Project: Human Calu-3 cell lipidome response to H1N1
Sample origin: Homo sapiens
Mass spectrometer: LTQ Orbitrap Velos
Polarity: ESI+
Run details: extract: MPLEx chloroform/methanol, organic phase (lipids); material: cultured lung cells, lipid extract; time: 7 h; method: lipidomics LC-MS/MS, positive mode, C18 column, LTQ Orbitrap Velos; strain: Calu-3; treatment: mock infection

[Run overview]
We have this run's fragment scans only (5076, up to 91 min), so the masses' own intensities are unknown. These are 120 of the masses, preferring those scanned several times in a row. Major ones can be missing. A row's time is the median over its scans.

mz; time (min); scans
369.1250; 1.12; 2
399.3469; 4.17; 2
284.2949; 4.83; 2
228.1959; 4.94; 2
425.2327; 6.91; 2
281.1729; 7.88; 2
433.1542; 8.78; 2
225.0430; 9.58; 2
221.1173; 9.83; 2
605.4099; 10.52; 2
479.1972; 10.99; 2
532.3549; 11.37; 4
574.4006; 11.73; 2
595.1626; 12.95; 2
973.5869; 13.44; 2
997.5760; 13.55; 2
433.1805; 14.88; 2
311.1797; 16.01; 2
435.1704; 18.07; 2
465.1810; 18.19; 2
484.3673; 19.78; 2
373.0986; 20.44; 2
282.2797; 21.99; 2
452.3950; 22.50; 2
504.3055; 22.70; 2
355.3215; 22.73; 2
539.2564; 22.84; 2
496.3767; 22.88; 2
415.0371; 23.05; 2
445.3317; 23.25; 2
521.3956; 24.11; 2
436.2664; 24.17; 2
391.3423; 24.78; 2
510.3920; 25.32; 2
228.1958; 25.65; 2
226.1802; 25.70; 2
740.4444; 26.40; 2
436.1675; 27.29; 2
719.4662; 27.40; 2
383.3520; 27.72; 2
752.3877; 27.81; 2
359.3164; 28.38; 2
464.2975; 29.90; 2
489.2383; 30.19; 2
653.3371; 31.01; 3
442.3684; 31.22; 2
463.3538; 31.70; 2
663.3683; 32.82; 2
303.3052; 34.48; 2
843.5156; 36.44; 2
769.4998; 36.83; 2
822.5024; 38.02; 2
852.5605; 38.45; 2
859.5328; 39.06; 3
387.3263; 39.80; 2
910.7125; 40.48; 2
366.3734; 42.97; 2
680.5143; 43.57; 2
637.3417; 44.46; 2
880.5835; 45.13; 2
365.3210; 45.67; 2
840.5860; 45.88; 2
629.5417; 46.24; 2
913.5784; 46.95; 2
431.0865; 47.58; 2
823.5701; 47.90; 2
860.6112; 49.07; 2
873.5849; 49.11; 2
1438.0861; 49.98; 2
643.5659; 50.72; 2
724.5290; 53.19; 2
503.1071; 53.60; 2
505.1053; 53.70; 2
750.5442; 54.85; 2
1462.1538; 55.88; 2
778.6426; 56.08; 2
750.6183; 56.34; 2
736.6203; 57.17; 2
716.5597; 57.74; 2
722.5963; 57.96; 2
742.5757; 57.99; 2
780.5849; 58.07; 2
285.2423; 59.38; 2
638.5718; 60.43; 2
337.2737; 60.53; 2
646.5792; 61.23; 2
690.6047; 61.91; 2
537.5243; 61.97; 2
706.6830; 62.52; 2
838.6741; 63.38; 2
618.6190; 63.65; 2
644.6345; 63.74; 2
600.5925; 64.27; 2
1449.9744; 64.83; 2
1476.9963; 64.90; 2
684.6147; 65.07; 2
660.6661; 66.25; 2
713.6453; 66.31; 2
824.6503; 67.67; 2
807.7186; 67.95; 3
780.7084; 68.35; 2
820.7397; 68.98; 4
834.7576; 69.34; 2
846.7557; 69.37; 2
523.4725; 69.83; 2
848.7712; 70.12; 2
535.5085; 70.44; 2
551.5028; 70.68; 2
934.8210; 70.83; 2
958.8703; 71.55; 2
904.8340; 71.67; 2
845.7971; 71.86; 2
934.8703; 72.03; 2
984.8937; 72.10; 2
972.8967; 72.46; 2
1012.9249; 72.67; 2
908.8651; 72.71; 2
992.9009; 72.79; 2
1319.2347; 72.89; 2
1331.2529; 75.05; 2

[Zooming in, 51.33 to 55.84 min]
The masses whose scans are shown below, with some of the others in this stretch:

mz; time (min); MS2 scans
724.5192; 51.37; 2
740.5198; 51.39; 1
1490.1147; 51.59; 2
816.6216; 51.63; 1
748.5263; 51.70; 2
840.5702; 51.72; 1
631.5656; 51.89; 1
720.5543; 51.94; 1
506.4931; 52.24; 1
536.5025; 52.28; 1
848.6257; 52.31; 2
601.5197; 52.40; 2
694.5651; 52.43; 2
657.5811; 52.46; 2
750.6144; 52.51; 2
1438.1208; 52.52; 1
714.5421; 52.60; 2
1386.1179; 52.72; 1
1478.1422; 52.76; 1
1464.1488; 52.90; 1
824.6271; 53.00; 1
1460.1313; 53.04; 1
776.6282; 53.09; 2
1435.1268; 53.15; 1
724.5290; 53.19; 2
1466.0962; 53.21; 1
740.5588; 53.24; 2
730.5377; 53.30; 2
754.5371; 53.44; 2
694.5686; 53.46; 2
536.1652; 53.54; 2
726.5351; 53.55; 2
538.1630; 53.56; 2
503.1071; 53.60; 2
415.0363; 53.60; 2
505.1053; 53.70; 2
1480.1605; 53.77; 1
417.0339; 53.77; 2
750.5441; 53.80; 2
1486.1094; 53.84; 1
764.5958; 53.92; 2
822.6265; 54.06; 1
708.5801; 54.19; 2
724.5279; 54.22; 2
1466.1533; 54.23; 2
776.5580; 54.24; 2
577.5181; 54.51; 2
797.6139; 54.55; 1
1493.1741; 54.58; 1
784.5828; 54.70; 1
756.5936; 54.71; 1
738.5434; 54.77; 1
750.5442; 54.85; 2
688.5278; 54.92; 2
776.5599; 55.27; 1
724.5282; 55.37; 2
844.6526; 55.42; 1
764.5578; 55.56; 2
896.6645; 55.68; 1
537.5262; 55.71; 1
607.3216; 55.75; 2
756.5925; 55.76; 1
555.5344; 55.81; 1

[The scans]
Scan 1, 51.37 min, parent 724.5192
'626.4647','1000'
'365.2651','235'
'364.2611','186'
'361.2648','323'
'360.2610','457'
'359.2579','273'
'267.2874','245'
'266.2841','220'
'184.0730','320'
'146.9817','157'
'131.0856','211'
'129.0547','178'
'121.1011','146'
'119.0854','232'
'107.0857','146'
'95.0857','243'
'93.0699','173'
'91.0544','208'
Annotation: Best ion formula, uncertain: C41H73NO7P+. The selected precursor is its M+2 isotope peak.

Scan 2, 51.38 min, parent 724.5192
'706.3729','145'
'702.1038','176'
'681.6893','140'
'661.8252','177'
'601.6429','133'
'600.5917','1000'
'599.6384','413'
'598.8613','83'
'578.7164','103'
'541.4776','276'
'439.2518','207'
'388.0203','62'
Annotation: Best ion formula, uncertain: C41H73NO7P+. The selected precursor is its M+2 isotope peak.

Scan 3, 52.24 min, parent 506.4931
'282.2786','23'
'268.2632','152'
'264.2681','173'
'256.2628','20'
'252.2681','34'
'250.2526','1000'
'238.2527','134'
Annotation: Likely formula C33H65NO3 ([M+H-H2O]+, ion C33H64NO2+).

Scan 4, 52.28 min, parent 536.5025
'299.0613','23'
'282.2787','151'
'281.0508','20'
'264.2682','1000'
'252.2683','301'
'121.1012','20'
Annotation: Fragments are those of a ceramide. Mass fits Cer 18:1;O2/16:1, C34H65NO3, as [M+H]+. Double-bond positions are not determined.

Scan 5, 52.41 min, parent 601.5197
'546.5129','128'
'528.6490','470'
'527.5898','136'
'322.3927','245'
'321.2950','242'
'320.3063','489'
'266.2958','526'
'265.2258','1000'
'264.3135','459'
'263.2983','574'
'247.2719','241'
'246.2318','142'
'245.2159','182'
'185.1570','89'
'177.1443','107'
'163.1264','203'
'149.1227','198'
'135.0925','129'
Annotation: Best ion formula, uncertain: C39H69O4+. This scan alone may not settle the call. Much of the strong signal is not assigned to this ion.

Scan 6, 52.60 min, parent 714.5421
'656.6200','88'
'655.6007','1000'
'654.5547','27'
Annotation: The ion is C38H78NNaO7P+. This scan alone may not settle the call. Much of the strong signal is not assigned to this ion.

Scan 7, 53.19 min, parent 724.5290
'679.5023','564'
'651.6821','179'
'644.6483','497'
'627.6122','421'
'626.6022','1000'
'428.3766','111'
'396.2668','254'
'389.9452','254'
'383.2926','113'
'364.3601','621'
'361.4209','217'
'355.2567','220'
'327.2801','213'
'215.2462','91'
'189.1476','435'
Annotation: The ion is C41H75NO7P+. This scan alone may not settle the call.

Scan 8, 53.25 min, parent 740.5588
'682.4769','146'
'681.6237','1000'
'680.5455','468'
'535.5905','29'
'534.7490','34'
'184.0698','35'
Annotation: Best ion formula, uncertain: C42H79NO7P+. Much of the strong signal is not assigned to this ion.

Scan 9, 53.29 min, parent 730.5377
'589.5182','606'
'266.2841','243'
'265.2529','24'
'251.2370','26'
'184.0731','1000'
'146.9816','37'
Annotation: The ion is C40H77NO8P+. Likely class: Glycerophospholipids.

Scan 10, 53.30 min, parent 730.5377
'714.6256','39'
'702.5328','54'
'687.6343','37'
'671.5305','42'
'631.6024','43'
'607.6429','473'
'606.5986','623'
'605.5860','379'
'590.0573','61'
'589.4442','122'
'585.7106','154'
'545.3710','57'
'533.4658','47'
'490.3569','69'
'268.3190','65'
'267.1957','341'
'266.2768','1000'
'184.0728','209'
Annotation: Best ion formula, uncertain: C40H77NO8P+.

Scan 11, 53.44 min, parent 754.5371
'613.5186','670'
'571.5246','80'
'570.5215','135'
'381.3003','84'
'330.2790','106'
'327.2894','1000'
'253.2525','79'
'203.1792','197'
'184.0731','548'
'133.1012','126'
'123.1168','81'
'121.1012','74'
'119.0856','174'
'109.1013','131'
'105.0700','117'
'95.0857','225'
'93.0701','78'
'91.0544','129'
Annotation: The ion is C42H77NO8P+. Likely class: Glycerophospholipids.

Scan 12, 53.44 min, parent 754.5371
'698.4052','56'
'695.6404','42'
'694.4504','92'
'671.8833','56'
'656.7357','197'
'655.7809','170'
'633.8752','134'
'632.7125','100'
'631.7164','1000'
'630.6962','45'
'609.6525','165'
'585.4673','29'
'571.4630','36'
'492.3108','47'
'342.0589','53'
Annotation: The ion is C42H77NO8P+. This scan alone may not settle the call. Much of the strong signal is not assigned to this ion.

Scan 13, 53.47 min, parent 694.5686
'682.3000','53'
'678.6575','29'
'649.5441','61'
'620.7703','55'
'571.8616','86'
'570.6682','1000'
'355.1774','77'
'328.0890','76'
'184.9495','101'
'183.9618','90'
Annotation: Likely inorganic or metal-containing ion.

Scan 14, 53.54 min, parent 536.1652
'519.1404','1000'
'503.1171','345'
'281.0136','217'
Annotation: Likely siloxane background ion. This scan alone may not settle the call.

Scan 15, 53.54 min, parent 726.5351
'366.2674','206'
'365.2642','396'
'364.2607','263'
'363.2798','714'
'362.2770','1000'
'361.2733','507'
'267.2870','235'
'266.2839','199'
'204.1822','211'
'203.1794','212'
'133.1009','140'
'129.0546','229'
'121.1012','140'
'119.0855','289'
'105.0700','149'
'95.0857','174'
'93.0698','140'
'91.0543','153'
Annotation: Best ion formula, uncertain: C41H75NO7P+. The selected precursor is its M+2 isotope peak.

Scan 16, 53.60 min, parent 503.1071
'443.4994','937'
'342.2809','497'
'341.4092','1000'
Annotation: Likely siloxane background ion. This scan alone may not settle the call.

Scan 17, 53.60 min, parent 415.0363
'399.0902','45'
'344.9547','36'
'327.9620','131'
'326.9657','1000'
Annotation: Likely inorganic or metal-containing ion.

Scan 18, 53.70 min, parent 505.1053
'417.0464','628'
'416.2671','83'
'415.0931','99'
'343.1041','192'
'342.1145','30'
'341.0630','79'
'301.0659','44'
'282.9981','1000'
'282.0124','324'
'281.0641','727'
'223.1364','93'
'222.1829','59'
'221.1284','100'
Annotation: Likely siloxane background ion. This scan alone may not settle the call.

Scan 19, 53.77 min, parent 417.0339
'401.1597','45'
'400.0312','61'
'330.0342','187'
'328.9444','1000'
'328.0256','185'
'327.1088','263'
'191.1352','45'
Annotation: Likely inorganic or metal-containing ion. This scan alone may not settle the call.

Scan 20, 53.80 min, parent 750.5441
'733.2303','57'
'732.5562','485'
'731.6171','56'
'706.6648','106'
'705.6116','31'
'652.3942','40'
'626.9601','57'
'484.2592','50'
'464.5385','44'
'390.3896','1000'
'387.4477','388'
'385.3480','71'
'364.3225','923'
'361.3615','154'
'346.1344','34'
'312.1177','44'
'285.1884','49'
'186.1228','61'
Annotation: The ion is C43H77NO7P+. This scan alone may not settle the call.

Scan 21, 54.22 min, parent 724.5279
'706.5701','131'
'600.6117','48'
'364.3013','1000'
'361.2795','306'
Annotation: Best ion formula, uncertain: C41H75NO7P+. Likely class: Glycerophospholipids.

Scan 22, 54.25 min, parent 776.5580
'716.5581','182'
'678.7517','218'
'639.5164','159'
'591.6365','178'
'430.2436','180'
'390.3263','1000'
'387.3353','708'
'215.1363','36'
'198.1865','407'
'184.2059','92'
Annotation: Best ion formula, uncertain: C45H79NO7P+.

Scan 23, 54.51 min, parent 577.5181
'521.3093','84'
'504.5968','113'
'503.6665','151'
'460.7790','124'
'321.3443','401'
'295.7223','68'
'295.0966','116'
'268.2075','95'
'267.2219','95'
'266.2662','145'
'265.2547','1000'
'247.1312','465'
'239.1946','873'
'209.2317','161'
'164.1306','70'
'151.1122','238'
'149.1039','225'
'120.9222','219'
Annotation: The ion is C37H69O4+. This scan alone may not settle the call.

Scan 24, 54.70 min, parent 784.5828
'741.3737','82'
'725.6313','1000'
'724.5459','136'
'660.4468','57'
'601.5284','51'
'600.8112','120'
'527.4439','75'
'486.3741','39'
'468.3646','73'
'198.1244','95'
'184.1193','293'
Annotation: Best ion formula, uncertain: C42H84NNaO8P+. Much of the strong signal is not assigned to this ion.

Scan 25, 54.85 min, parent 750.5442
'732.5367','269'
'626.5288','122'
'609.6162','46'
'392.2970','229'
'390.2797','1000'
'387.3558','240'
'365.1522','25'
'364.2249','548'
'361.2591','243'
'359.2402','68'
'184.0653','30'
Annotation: Best ion formula, uncertain: C43H77NO7P+.

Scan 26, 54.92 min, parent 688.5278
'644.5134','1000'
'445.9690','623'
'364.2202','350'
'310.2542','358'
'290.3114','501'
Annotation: Best ion formula, uncertain: C38H75NO7P+.

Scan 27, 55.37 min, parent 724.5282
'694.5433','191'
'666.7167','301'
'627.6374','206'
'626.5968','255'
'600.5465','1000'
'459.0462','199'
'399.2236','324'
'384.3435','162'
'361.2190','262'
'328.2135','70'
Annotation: The ion is C41H75NO7P+. This scan alone may not settle the call.

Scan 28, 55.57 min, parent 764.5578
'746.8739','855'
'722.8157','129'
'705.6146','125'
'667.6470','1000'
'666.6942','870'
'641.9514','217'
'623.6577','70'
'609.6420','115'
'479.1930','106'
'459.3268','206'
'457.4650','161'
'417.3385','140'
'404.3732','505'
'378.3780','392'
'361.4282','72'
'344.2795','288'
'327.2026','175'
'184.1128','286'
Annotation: Best ion formula, uncertain: C44H79NO7P+. This scan alone may not settle the call.

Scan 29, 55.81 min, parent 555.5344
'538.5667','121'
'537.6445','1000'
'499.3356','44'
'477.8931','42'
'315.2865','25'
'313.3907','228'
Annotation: Likely inorganic or metal-containing ion.

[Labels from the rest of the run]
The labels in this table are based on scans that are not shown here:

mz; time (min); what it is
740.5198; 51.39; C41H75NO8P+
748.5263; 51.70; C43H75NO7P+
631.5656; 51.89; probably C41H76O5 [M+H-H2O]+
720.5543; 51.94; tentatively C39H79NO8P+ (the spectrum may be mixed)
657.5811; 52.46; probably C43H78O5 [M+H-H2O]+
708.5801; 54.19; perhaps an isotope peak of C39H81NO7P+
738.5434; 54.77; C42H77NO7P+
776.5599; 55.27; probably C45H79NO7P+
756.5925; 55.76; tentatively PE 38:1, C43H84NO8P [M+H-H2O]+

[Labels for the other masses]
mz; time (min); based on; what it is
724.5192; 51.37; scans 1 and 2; perhaps an isotope peak of C41H73NO7P+
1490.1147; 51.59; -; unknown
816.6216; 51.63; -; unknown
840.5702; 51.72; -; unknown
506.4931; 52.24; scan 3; probably C33H65NO3 [M+H-H2O]+
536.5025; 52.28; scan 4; Cer 18:1;O2/16:1, C34H65NO3 [M+H]+
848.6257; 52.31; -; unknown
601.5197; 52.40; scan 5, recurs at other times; tentatively C39H69O4+ (the spectrum may be mixed) (perhaps background, or a peak's tail)
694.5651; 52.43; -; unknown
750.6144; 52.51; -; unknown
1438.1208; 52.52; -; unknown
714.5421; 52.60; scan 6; probably C38H78NNaO7P+ (the spectrum may be mixed)
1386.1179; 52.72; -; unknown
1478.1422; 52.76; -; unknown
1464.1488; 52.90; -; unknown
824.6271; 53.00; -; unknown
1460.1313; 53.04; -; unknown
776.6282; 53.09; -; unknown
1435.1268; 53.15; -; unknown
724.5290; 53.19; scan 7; probably C41H75NO7P+
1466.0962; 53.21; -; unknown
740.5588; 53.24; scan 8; tentatively C42H79NO7P+ (the spectrum may be mixed)
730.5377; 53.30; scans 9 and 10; C40H77NO8P+
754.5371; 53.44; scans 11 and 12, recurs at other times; C42H77NO8P+ (perhaps background, or a peak's tail)
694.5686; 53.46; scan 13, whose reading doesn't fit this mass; unknown
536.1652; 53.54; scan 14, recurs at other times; probably a siloxane background ion (perhaps background, or a peak's tail)
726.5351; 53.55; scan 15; perhaps an isotope peak of C41H75NO7P+
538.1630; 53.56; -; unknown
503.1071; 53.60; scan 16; probably a siloxane background ion
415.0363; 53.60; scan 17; probably an inorganic or metal-containing ion
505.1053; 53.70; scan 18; probably a siloxane background ion
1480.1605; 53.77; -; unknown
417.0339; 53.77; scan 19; probably an inorganic or metal-containing ion
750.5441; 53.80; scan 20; probably C43H77NO7P+
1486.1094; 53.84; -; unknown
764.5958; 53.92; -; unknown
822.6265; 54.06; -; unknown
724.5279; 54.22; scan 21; tentatively C41H75NO7P+
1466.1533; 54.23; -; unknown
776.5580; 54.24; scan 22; tentatively C45H79NO7P+
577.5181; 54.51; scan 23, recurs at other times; probably C37H69O4+ (perhaps background, or a peak's tail)
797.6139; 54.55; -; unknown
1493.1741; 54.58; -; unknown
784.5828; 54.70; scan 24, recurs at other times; tentatively C42H84NNaO8P+ (the spectrum may be mixed) (perhaps background, or a peak's tail)
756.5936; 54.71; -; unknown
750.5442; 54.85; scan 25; tentatively C43H77NO7P+
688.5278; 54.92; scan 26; tentatively C38H75NO7P+
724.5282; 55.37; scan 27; probably C41H75NO7P+
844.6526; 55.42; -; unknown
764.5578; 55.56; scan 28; tentatively C44H79NO7P+
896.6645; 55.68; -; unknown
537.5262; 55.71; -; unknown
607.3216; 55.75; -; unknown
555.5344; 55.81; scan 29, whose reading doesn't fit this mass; unknown